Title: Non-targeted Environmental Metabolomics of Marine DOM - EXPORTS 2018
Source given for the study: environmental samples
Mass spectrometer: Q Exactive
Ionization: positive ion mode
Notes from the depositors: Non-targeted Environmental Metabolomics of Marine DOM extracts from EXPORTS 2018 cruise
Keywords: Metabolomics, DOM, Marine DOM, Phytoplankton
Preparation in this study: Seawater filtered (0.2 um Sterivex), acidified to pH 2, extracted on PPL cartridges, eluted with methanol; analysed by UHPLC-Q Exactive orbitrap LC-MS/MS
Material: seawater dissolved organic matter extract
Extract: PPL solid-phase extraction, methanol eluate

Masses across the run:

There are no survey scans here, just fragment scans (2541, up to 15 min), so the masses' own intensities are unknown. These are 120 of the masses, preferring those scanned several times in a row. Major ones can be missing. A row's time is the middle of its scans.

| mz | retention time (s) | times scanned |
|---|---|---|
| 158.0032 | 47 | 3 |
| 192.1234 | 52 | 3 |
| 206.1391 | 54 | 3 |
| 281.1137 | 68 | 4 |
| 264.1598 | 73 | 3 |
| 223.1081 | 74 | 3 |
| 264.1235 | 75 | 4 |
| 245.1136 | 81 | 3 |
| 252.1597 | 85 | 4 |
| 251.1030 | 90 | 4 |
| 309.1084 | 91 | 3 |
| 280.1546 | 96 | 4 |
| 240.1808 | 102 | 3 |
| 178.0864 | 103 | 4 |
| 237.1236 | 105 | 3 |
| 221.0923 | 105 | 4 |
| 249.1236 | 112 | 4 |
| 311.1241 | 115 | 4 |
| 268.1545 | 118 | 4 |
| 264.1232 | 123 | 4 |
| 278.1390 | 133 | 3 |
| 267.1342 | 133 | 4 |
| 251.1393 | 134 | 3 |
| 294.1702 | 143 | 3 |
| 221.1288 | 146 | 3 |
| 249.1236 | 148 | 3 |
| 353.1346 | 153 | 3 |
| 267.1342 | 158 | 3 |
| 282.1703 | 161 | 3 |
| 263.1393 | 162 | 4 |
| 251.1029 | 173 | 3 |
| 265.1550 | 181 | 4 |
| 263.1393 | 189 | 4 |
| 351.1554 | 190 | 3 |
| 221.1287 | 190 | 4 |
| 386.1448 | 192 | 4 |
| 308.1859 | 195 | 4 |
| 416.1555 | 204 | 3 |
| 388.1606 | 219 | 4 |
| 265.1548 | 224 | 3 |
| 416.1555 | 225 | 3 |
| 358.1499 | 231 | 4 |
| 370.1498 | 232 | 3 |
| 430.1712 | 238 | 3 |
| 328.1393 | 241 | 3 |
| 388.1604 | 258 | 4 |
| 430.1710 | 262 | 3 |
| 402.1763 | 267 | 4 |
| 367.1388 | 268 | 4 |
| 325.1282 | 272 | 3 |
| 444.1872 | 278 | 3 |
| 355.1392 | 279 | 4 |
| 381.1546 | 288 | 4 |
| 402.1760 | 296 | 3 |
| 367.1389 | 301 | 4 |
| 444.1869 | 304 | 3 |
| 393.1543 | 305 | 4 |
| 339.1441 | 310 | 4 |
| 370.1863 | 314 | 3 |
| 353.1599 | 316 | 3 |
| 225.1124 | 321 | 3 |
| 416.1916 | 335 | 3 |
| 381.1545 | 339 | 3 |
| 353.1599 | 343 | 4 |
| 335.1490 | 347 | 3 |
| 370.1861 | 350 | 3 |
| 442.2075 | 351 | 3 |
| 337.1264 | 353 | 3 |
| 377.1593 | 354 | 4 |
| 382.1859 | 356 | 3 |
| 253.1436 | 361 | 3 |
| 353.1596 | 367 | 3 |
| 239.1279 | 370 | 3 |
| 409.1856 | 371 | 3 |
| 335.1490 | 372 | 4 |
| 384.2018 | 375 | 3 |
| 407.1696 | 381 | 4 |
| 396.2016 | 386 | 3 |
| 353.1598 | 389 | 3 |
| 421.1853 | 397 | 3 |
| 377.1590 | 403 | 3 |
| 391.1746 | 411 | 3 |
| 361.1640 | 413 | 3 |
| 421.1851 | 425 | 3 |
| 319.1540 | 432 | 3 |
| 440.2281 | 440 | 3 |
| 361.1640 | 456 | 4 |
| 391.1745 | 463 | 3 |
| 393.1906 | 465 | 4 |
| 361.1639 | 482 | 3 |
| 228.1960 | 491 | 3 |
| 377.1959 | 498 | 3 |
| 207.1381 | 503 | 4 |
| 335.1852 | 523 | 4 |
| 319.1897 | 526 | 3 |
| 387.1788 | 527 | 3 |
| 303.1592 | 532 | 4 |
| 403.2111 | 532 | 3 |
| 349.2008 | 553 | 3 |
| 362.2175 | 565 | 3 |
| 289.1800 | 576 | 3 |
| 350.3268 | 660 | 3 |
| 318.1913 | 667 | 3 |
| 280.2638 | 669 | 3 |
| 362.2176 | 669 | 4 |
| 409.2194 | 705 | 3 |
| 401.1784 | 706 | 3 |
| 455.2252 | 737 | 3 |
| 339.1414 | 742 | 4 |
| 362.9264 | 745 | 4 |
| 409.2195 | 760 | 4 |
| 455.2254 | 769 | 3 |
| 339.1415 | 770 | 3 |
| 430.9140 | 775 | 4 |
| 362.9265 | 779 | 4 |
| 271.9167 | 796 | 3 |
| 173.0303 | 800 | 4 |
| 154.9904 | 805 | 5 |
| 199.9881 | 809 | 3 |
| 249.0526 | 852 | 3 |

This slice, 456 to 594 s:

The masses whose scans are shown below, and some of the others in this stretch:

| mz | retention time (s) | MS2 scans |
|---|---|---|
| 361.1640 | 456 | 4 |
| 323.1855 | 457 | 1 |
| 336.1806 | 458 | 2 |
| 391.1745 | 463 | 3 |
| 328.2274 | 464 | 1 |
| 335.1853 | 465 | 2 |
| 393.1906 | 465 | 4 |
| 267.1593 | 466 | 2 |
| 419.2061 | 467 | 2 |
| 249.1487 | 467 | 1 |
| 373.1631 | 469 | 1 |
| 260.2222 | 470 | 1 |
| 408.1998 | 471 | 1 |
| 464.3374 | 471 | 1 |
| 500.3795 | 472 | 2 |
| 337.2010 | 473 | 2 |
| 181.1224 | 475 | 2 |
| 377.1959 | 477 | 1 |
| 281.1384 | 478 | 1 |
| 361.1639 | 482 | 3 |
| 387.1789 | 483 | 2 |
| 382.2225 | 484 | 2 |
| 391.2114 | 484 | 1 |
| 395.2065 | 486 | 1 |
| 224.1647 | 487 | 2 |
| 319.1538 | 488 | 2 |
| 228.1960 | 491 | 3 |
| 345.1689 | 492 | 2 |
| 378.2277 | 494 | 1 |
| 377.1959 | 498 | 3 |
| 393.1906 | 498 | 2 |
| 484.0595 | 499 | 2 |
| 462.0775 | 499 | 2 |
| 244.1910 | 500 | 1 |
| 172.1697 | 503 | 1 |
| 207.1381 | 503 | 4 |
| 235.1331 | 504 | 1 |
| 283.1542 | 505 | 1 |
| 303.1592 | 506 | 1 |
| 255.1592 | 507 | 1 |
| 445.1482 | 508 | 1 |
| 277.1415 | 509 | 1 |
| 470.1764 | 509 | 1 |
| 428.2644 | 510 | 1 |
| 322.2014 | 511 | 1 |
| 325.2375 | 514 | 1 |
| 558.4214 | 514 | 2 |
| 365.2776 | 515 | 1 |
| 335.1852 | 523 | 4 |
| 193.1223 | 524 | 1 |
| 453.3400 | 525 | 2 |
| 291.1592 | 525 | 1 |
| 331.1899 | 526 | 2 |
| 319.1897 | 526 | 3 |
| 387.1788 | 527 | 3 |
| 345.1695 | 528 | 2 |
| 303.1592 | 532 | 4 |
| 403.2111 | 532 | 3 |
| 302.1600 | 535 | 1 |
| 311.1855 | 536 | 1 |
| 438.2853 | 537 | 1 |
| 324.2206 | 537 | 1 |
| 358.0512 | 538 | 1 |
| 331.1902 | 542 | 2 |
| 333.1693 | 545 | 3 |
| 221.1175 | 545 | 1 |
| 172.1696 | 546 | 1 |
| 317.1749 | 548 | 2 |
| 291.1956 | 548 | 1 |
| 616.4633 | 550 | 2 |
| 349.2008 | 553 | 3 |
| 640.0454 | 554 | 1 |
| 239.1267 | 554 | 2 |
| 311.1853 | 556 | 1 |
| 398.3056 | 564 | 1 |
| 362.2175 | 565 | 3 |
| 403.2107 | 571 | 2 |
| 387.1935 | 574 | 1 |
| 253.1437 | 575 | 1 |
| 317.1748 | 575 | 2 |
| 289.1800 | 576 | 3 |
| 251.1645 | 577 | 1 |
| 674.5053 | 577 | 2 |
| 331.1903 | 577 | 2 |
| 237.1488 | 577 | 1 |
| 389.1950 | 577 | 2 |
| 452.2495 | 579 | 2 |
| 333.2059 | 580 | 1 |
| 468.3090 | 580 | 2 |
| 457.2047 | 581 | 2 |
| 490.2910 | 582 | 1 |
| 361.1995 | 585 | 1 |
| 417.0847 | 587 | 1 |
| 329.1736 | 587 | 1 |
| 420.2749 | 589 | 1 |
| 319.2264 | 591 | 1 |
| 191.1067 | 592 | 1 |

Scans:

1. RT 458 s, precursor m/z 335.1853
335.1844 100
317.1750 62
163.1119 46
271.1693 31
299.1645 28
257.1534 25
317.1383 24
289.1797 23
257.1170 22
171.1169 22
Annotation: The ion is C19H27O5+. Confidence 1.00.
Assigned peaks:
  163.1119 C11H15O+
  171.1169 C13H15+
  257.1170 C16H17O3+
  257.1534 C17H21O2+ (loss of C2H6O3)
  271.1693 C18H23O2+ (loss of CH2O2 + H2O)
  289.1797 C18H25O3+ (loss of CH2O2)
  299.1645 C19H23O3+ (loss of 2 H2O)
  317.1750 C19H25O4+ (loss of H2O)
  335.1844 C19H27O5+ (precursor)

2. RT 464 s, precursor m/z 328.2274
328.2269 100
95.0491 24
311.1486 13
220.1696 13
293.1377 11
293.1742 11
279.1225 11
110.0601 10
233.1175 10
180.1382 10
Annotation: The ion is C21H30NO2+. Confidence 0.91.
Assigned peaks:
  95.0491 C6H7O+
  110.0601 C6H8NO+
  180.1382 C11H18NO+
  220.1696 C14H22NO+
  328.2269 C21H30NO2+ (precursor)

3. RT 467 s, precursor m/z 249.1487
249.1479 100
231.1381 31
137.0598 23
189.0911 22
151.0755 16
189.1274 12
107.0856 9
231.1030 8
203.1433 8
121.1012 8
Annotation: C15H21O3+; most likely C15H20O3 as [M+H]+. No structure assigned. Confidence 0.93.
Assigned peaks:
  107.0856 C8H11+
  121.1012 C9H13+
  137.0598 C8H9O2+
  151.0755 C9H11O2+ (loss of C6H10O)
  189.0911 C12H13O2+ (loss of C3H8O)
  189.1274 C13H17O+ (loss of C2H4O2)
  203.1433 C14H19O+ (loss of CH2O2)
  231.1381 C15H19O2+ (loss of H2O)
  249.1479 C15H21O3+ (precursor)

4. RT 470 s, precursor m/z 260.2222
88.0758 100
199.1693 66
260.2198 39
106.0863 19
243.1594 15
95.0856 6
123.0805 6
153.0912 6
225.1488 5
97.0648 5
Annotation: C14H30NO3+; most likely C14H29NO3 as [M+H]+. No structure assigned. Confidence 0.93. Class: Fatty Acyls.
Assigned peaks:
  88.0758 C4H10NO+
  95.0856 C7H11+
  97.0648 C6H9O+
  106.0863 C4H12NO2+
  199.1693 C12H23O2+ (loss of C2H7NO)
  260.2198 C14H30NO3+ (precursor)
Possible structures for C14H29NO3 [M+H]+ (probability):
  N,N-bis(2-hydroxyethyl)decanamide, CCCCCCCCCC(=O)N(CCO)CCO (0.37)
  2-(2-hydroxyethylamino)ethyl decanoate, CCCCCCCCCC(=O)OCCNCCO (0.08)
  not listed (0.55)

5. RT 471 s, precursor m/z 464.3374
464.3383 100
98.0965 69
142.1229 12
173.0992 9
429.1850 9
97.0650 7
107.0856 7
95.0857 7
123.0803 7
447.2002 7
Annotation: C27H46NO5+; most likely C27H45NO5 as [M+H]+. No structure assigned. Confidence 0.85.
Assigned peaks:
  95.0857 C7H11+
  97.0650 C6H9O+
  98.0965 C6H12N+
  107.0856 C8H11+
  142.1229 C8H16NO+
  464.3383 C27H46NO5+ (precursor)

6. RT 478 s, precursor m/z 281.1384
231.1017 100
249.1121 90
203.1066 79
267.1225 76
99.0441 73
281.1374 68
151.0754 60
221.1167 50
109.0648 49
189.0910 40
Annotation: C15H21O5+; most likely C15H20O5 as [M+H]+. No structure assigned. Confidence 0.87.
Assigned peaks:
  99.0441 C5H7O2+
  109.0648 C7H9O+
  151.0754 C9H11O2+
  189.0910 C12H13O2+ (loss of C3H8O3)
  203.1066 C13H15O2+ (loss of C2H6O3)
  221.1167 C13H17O3+ (loss of C2H4O2)
  231.1017 C14H15O3+
  249.1121 C14H17O4+ (loss of CH4O)
  267.1225 C14H19O5+ (loss of CH2)
  281.1374 C15H21O5+ (precursor)

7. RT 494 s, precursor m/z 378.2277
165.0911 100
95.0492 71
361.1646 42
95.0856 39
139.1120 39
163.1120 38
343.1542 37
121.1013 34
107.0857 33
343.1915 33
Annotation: The ion is C21H32NO5+. Confidence 0.97.
Assigned peaks:
  95.0492 C6H7O+
  95.0856 C7H11+
  107.0857 C8H11+
  121.1013 C9H13+
  139.1120 C9H15O+
  163.1120 C11H15O+
  165.0911 C10H13O2+
  343.1915 C21H27O4+ (loss of H2O + NH3)

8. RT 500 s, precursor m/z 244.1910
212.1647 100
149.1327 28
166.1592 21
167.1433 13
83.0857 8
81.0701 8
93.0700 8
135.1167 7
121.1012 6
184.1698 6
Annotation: The ion is C13H26NO3+. Confidence 1.00. Class: Fatty Acyls.
Assigned peaks:
  81.0701 C6H9+
  83.0857 C6H11+
  93.0700 C7H9+
  121.1012 C9H13+
  135.1167 C10H15+
  149.1327 C11H17+
  166.1592 C11H20N+ (loss of C2H6O3)
  167.1433 C11H19O+ (loss of C2H7NO2)
  184.1698 C11H22NO+ (loss of C2H4O2)
  212.1647 C12H22NO2+ (loss of CH4O)

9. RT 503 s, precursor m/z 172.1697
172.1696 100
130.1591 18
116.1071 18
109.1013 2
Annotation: C10H22NO+; most likely C10H21NO as [M+H]+. No structure assigned. Confidence 0.98. Class: Carboxylic acids and derivatives.
Assigned peaks:
  109.1013 C8H13+
  116.1071 C6H14NO+ (loss of C4H8)
  130.1591 C8H20N+ (loss of C2H2O)
  172.1696 C10H22NO+ (precursor)
Possible structures for C10H21NO [M+H]+ (probability):
  N,N-Dibutylacetamide, CCCCN(CCCC)C(C)=O (0.17)
  not listed (0.83)

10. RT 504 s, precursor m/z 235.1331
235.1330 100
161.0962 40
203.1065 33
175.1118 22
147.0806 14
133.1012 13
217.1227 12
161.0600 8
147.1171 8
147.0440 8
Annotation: The ion is C14H19O3+. Confidence 1.00.
Assigned peaks:
  133.1012 C10H13+
  147.0440 C9H7O2+ (loss of C5H12O)
  147.0806 C10H11O+ (loss of C4H8O2)
  147.1171 C11H15+ (loss of C3H4O3)
  161.0600 C10H9O2+ (loss of C4H10O)
  161.0962 C11H13O+ (loss of C3H6O2)
  175.1118 C12H15O+ (loss of C2H4O2)
  203.1065 C13H15O2+ (loss of CH4O)
  217.1227 C14H17O2+ (loss of H2O)
  235.1330 C14H19O3+ (precursor)

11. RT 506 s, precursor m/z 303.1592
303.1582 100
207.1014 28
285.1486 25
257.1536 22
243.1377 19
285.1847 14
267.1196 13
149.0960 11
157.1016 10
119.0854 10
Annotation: The ion is C18H23O4+. Confidence 1.00.
Assigned peaks:
  119.0854 C9H11+
  149.0960 C10H13O+
  157.1016 C12H13+
  207.1014 C12H15O3+ (loss of C6H8O)
  243.1377 C16H19O2+ (loss of C2H4O2)
  257.1536 C17H21O2+ (loss of CH2O2)
  285.1486 C18H21O3+ (loss of H2O)
  303.1582 C18H23O4+ (precursor)

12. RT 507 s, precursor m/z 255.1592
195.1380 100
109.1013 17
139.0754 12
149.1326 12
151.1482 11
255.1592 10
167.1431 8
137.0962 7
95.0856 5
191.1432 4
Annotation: The ion is C14H23O4+. Confidence 0.99.
Assigned peaks:
  95.0856 C7H11+
  109.1013 C8H13+
  137.0962 C9H13O+
  139.0754 C8H11O2+
  149.1326 C11H17+
  151.1482 C11H19+
  167.1431 C11H19O+ (loss of C3H4O3)
  191.1432 C13H19O+ (loss of CH2O2 + H2O)
  195.1380 C12H19O2+ (loss of C2H4O2)
  255.1592 C14H23O4+ (precursor)

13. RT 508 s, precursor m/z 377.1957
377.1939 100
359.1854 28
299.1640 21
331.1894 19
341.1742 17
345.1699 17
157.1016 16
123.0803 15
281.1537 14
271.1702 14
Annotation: C21H29O6+; most likely C21H28O6 as [M+H]+. No structure assigned. Confidence 0.89. Class: Prenol lipids.
Assigned peaks:
  157.1016 C12H13+
  271.1702 C18H23O2+
  281.1537 C19H21O2+
  299.1640 C19H23O3+ (loss of C2H6O3)
  341.1742 C21H25O4+ (loss of 2 H2O)
  345.1699 C20H25O5+ (loss of CH4O)
  359.1854 C21H27O5+ (loss of H2O)
  377.1939 C21H29O6+ (precursor)

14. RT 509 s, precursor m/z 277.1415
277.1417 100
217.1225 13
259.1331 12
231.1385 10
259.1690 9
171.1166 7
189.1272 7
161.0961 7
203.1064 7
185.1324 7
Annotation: Small ions: 171.1166 C13H15+. Formula: undetermined. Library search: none.

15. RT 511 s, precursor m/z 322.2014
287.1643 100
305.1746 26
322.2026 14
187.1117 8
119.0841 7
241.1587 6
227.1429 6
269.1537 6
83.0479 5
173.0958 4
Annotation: Level 3: related to the [M+NH4]+ ion of Psilostachyin B, C=C1C(=O)OC2C1CCC(C)=C1CCC(=O)OC12C, with +C3H6 (+42.0470 Da). Ion C18H28NO4+, neutral C18H24O4. The formula is firmer than the structure.
Assigned peaks:
  187.1117 C13H15O+
  227.1429 C16H19O+
  241.1587 C17H21O+
  269.1537 C18H21O2+ (loss of 2 H2O + NH3)
  287.1643 C18H23O3+ (loss of H2O + NH3)
  305.1746 C18H25O4+ (loss of NH3)
  322.2026 C18H28NO4+ (precursor)

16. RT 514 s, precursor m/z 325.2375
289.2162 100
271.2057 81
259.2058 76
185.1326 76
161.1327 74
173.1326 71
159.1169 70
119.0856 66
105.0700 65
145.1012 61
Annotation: The ion is C19H33O4+. Confidence 0.99.
Assigned peaks:
  105.0700 C8H9+
  119.0856 C9H11+
  145.1012 C11H13+
  159.1169 C12H15+
  161.1327 C12H17+
  173.1326 C13H17+
  259.2058 C18H27O+
  271.2057 C19H27O+ (loss of 3 H2O)
  289.2162 C19H29O2+ (loss of 2 H2O)

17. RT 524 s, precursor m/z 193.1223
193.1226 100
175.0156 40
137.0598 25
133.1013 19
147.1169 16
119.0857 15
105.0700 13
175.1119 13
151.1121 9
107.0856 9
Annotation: The ion is C12H17O2+. Confidence 1.00.
Assigned peaks:
  105.0700 C8H9+ (loss of C4H8O2)
  107.0856 C8H11+ (loss of C4H6O2)
  119.0857 C9H11+ (loss of C3H6O2)
  133.1013 C10H13+ (loss of C2H4O2)
  137.0598 C8H9O2+ (loss of C4H8)
  147.1169 C11H15+ (loss of CH2O2)
  151.1121 C10H15O+ (loss of C2H2O)
  175.1119 C12H15O+ (loss of H2O)
  193.1226 C12H17O2+ (precursor)

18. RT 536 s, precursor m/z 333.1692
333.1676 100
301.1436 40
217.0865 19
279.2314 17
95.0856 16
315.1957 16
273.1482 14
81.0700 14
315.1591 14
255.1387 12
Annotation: Neutral losses: H2O to 315.1591, CH4O to 301.1436, C2H4O2 to 273.1482. Small ions: 95.0856 C7H11+, 81.0700 C6H9+. Formula: undetermined. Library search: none.

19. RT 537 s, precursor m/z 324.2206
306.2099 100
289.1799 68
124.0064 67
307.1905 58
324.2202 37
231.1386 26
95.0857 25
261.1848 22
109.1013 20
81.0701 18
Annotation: Neutral losses: H2O to 306.2099. Small ions: 109.1013 C8H13+, 95.0857 C7H11+, 81.0701 C6H9+. Formula: undetermined. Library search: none.

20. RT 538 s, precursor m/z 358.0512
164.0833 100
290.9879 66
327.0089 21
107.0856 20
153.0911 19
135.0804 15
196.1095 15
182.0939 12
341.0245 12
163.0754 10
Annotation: Tentative composition C15H17ClNO5S+. Confidence 0.54.
Assigned peaks:
  107.0856 C8H11+
  135.0804 C9H11O+
  153.0911 C9H13O2+
  163.0754 C10H11O2+
  196.1095 C11H16O3+•
  290.9879 C14H8ClO3S+
  327.0089 C14H12ClO5S+ (loss of CH5N)
  341.0245 C15H14ClO5S+ (loss of NH3)

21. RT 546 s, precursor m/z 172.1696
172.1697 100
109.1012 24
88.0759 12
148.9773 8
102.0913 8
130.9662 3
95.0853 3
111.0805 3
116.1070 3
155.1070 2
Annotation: C10H22NO+; most likely C10H21NO as [M+H]+. No structure assigned. This scan alone may not settle the call. Confidence 0.92.
Assigned peaks:
  88.0759 C4H10NO+ (loss of C6H12)
  95.0853 C7H11+
  102.0913 C5H12NO+ (loss of C5H10)
  109.1012 C8H13+
  116.1070 C6H14NO+ (loss of C4H8)
  172.1697 C10H22NO+ (precursor)
Possible structures for C10H21NO [M+H]+ (probability):
  Decanamide, CCCCCCCCCC(N)=O (0.11)
  N,N-Dimethyloctanamide, CCCCCCCC(=O)N(C)C (0.06)
  not listed (0.83)

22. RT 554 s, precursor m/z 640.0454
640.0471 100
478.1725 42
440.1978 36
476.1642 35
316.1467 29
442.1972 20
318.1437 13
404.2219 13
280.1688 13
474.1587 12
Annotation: Formula: undetermined. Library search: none.

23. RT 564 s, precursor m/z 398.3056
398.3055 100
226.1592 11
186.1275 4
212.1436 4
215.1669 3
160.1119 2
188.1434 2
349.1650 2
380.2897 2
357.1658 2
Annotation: Tentative composition C26H40NO2+. Confidence 0.87.
Assigned peaks:
  160.1119 C11H14N+
  186.1275 C13H16N+
  188.1434 C13H18N+
  212.1436 C15H18N+
  215.1669 C15H21N+•
  226.1592 C16H20N+
  398.3055 C26H40NO2+ (precursor)

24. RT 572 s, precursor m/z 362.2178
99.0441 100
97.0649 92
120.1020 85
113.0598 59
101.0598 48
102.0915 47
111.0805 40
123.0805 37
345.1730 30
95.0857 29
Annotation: The ion is C17H32NO7+. Confidence 0.97.
Assigned peaks:
  95.0857 C7H11+
  97.0649 C6H9O+
  99.0441 C5H7O2+
  101.0598 C5H9O2+
  111.0805 C7H11O+
  113.0598 C6H9O2+

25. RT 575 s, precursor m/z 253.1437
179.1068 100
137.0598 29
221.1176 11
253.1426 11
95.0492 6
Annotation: C14H21O4+; most likely C14H20O4 as [M+H]+. No structure assigned. Confidence 0.90.
Assigned peaks:
  95.0492 C6H7O+
  137.0598 C8H9O2+
  179.1068 C11H15O2+ (loss of C3H6O2)
  221.1176 C13H17O3+ (loss of CH4O)
  253.1426 C14H21O4+ (precursor)

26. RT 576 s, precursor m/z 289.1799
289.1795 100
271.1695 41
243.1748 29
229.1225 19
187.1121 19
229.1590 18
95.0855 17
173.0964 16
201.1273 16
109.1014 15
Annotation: The ion is C18H25O3+. Confidence 1.00.
Assigned peaks:
  95.0855 C7H11+
  109.1014 C8H13+
  173.0964 C12H13O+
  187.1121 C13H15O+
  201.1273 C14H17O+ (loss of C4H8O2)
  229.1225 C15H17O2+ (loss of C3H8O)
  229.1590 C16H21O+ (loss of C2H4O2)
  243.1748 C17H23O+ (loss of CH2O2)
  271.1695 C18H23O2+ (loss of H2O)
  289.1795 C18H25O3+ (precursor)

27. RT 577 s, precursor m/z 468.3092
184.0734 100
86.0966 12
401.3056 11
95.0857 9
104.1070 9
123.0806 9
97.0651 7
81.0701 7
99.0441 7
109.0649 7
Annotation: Lipid: LPC 14:0 (C22H46NO7P, [M+H]+). Branching and the place of the chain on the backbone are not determined.
Assigned peaks:
  81.0701 C6H9+
  86.0966 C5H12N+
  95.0857 C7H11+
  97.0651 C6H9O+
  99.0441 C5H7O2+
  104.1070 C5H14NO+
  109.0649 C7H9O+
  184.0734 C5H15NO4P+

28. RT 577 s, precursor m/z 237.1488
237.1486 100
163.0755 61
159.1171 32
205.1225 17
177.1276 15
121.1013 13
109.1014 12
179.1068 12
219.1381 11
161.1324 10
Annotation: The ion is C14H21O3+. Confidence 1.00.
Assigned peaks:
  109.1014 C8H13+
  121.1013 C9H13+
  159.1171 C12H15+ (loss of C2H6O3)
  161.1324 C12H17+ (loss of C2H4O3)
  163.0755 C10H11O2+ (loss of C4H10O)
  177.1276 C12H17O+ (loss of C2H4O2)
  179.1068 C11H15O2+ (loss of C3H6O)
  205.1225 C13H17O2+ (loss of CH4O)
  219.1381 C14H19O2+ (loss of H2O)
  237.1486 C14H21O3+ (precursor)

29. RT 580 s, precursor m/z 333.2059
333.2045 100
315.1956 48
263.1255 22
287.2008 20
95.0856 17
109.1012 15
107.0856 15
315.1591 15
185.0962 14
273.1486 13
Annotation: The ion is C20H29O4+. Confidence 0.98.
Assigned peaks:
  95.0856 C7H11+
  107.0856 C8H11+
  109.1012 C8H13+
  185.0962 C13H13O+
  273.1486 C17H21O3+ (loss of C3H8O)
  287.2008 C19H27O2+ (loss of CH2O2)
  315.1956 C20H27O3+ (loss of H2O)
  333.2045 C20H29O4+ (precursor)

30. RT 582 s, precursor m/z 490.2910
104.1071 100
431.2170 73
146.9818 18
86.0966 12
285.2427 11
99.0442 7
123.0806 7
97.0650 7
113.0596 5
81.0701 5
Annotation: Elutes with scan 27, and the two masses fit one molecule, C22H46NO7P, as [M+H]+ there and [M+Na]+ here. [M+Na]+ of C22H46NO7P. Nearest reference: LPC 14:0; the fit is partial. The spectrum gives chain length, not branching or attachment site. (lysophosphatidylcholine).
Assigned peaks:
  86.0966 C5H12N+
  104.1071 C5H14NO+
  146.9818 C2H5NaO4P+
  285.2427 C17H33O3+
  431.2170 C19H37NaO7P+ (loss of C3H9N)

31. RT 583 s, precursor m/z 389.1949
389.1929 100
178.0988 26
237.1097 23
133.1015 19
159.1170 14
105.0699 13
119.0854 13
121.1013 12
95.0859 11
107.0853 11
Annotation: Small ions: 159.1170 C12H15+, 133.1015 C10H13+, 121.1013 C9H13+, 119.0854 C9H11+, 107.0853 C8H11+, 105.0699 C8H9+, 95.0859 C7H11+. Formula: undetermined. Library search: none.

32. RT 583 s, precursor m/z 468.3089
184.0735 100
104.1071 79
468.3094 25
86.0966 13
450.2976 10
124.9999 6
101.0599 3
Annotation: Level 3: LPC 14:0 | C22H46NO7P | [M+H]+. The spectrum gives chain length, not branching or attachment site.
Assigned peaks:
  86.0966 C5H12N+
  104.1071 C5H14NO+
  124.9999 C2H6O4P+
  184.0735 C5H15NO4P+
  450.2976 C22H45NO6P+ (loss of H2O)
  468.3094 C22H47NO7P+ (precursor)

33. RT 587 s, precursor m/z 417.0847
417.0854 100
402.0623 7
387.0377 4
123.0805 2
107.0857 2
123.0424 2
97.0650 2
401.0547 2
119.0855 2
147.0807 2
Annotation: Ranked ion formulas (unconfirmed): C17H21O10S+ 0.80. Top candidate: [M+H]+ of C17H20O10S. Assuming C17H21O10S+: fragments: 401.0547 C16H17O10S+, 387.0377 C15H15O10S+, 147.0807 C10H11O+, 119.0855 C9H11+, 107.0857 C8H11+, 97.0650 C6H9O+. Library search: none.

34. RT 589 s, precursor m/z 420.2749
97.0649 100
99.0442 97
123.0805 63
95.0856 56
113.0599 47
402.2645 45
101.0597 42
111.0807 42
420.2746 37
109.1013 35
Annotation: The ion is C24H38NO5+. Confidence 0.99.
Assigned peaks:
  95.0856 C7H11+
  97.0649 C6H9O+
  99.0442 C5H7O2+
  101.0597 C5H9O2+
  109.1013 C8H13+
  111.0807 C7H11O+
  113.0599 C6H9O2+
  402.2645 C24H36NO4+ (loss of H2O)
  420.2746 C24H38NO5+ (precursor)

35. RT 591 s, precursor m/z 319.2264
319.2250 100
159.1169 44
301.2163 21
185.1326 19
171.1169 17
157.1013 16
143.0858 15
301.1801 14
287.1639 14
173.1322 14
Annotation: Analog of pregnenolone (CC(=O)C1CCC2C3CC=C4CC(O)CCC4(C)C3CCC12C); mass difference +1.9793, +O -CH2. So [M+H]+ of C20H30O3. The scaffold is a hypothesis.
Assigned peaks:
  143.0858 C11H11+
  157.1013 C12H13+
  159.1169 C12H15+
  171.1169 C13H15+
  173.1322 C13H17+
  185.1326 C14H17+
  301.2163 C20H29O2+ (loss of H2O)
  319.2250 C20H31O3+ (precursor)

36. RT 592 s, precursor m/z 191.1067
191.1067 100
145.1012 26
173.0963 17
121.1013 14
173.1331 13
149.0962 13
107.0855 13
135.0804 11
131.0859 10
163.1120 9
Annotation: The ion is C12H15O2+. Confidence 1.00.
Assigned peaks:
  107.0855 C8H11+ (loss of C4H4O2)
  121.1013 C9H13+ (loss of C3H2O2)
  131.0859 C10H11+ (loss of C2H4O2)
  135.0804 C9H11O+ (loss of C3H4O)
  145.1012 C11H13+ (loss of CH2O2)
  149.0962 C10H13O+ (loss of C2H2O)
  163.1120 C11H15O+ (loss of CO)
  173.0963 C12H13O+ (loss of H2O)
  191.1067 C12H15O2+ (precursor)

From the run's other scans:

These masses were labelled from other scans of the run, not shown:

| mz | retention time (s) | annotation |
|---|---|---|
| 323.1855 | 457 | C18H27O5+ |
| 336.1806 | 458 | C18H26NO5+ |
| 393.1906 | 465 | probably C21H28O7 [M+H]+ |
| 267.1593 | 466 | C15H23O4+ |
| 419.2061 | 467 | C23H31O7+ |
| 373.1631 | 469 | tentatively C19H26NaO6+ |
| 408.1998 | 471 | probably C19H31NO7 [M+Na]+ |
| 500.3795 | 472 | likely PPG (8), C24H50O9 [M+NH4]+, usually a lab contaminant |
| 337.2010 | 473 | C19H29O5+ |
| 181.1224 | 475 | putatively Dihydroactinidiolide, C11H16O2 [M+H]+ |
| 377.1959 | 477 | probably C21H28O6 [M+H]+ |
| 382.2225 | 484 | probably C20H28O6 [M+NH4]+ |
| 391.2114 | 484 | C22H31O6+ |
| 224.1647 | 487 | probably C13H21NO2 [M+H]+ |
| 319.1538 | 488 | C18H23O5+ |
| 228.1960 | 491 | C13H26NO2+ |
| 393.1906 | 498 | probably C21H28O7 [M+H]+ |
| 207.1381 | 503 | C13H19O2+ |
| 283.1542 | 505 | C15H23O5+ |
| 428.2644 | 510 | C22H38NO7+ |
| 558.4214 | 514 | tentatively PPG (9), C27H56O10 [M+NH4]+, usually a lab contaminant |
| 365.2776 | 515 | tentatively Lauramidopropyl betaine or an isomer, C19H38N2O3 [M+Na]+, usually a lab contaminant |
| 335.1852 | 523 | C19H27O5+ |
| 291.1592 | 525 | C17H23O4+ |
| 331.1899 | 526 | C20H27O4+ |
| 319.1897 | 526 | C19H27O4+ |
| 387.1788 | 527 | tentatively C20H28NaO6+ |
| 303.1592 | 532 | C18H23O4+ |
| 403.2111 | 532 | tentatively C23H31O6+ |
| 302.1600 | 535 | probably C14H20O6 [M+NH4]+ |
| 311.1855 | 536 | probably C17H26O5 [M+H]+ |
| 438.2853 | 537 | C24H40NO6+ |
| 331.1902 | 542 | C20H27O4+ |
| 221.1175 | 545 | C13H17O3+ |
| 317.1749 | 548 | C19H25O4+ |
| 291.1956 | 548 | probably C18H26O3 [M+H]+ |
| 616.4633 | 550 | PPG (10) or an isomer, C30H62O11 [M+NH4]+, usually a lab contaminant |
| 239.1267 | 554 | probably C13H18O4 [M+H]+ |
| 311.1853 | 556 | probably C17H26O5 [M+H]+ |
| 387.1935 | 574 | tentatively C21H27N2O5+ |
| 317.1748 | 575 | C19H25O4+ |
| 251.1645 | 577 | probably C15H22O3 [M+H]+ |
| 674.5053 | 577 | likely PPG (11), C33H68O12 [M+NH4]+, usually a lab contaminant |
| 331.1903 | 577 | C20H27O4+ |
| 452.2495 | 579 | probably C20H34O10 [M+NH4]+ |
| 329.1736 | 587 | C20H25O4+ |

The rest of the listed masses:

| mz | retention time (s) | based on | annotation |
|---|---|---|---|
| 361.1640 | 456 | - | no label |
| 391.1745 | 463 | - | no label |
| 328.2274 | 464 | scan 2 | C21H30NO2+ |
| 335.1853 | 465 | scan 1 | C19H27O5+ |
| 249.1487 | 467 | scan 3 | probably C15H20O3 [M+H]+ |
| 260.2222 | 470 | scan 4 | probably C14H29NO3 [M+H]+ |
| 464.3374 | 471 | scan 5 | probably C27H45NO5 [M+H]+ |
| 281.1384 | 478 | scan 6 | probably C15H20O5 [M+H]+ |
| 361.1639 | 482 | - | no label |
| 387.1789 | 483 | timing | probably [M+Na]+ of the molecule that gives 382.2225 (C20H28O6) |
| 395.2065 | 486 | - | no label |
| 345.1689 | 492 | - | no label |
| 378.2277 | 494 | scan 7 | C21H32NO5+ |
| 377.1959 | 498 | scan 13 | probably C21H28O6 [M+H]+ |
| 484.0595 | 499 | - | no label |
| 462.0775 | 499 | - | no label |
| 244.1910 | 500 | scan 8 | C13H26NO3+ |
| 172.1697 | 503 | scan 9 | probably C10H21NO [M+H]+ |
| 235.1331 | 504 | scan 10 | C14H19O3+ |
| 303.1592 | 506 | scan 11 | C18H23O4+ |
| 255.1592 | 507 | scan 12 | C14H23O4+ |
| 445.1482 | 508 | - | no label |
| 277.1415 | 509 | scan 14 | no label |
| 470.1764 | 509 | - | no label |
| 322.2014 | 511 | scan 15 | probably C18H24O4 [M+NH4]+ |
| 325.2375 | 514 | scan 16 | C19H33O4+ |
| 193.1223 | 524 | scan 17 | C12H17O2+ |
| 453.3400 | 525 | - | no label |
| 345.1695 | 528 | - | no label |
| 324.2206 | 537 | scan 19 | no label |
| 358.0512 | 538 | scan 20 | tentatively C15H17ClNO5S+ |
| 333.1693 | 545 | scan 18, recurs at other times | no label (perhaps background, or a peak's tail) |
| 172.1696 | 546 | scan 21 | probably C10H21NO [M+H]+ |
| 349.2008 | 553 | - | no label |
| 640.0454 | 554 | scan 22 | no label |
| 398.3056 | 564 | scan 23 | tentatively C26H40NO2+ |
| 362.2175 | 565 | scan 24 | C17H32NO7+ |
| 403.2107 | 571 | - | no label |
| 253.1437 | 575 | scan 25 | probably C14H20O4 [M+H]+ |
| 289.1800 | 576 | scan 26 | C18H25O3+ |
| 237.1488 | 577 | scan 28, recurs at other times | C14H21O3+ (perhaps background, or a peak's tail) |
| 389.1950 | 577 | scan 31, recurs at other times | no label (perhaps background, or a peak's tail) |
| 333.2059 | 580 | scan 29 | C20H29O4+ |
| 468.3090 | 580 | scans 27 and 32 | LPC 14:0, C22H46NO7P [M+H]+ |
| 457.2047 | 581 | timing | probably [M+Na]+ of the molecule that gives 452.2495 (C20H34O10) |
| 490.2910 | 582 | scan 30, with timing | probably [M+Na]+ of the molecule that gives 468.3090 (LPC 14:0) |
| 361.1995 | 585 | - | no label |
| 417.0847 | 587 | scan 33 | no label |
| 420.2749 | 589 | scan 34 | C24H38NO5+ |
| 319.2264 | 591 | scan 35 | probably C20H30O3 [M+H]+ |
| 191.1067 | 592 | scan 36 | C12H15O2+ |

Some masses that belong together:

- At 484 s, 2 masses probably come from one molecule, C20H28O6: 382.2225 [M+NH4]+ and 387.1789 [M+Na]+.
- At 579 s, 2 masses probably come from one molecule, C20H34O10: 452.2495 [M+NH4]+ and 457.2047 [M+Na]+.
- At 580 s, 2 masses probably come from one molecule, LPC 14:0 (C22H46NO7P): 468.3090 [M+H]+ and 490.2910 [M+Na]+.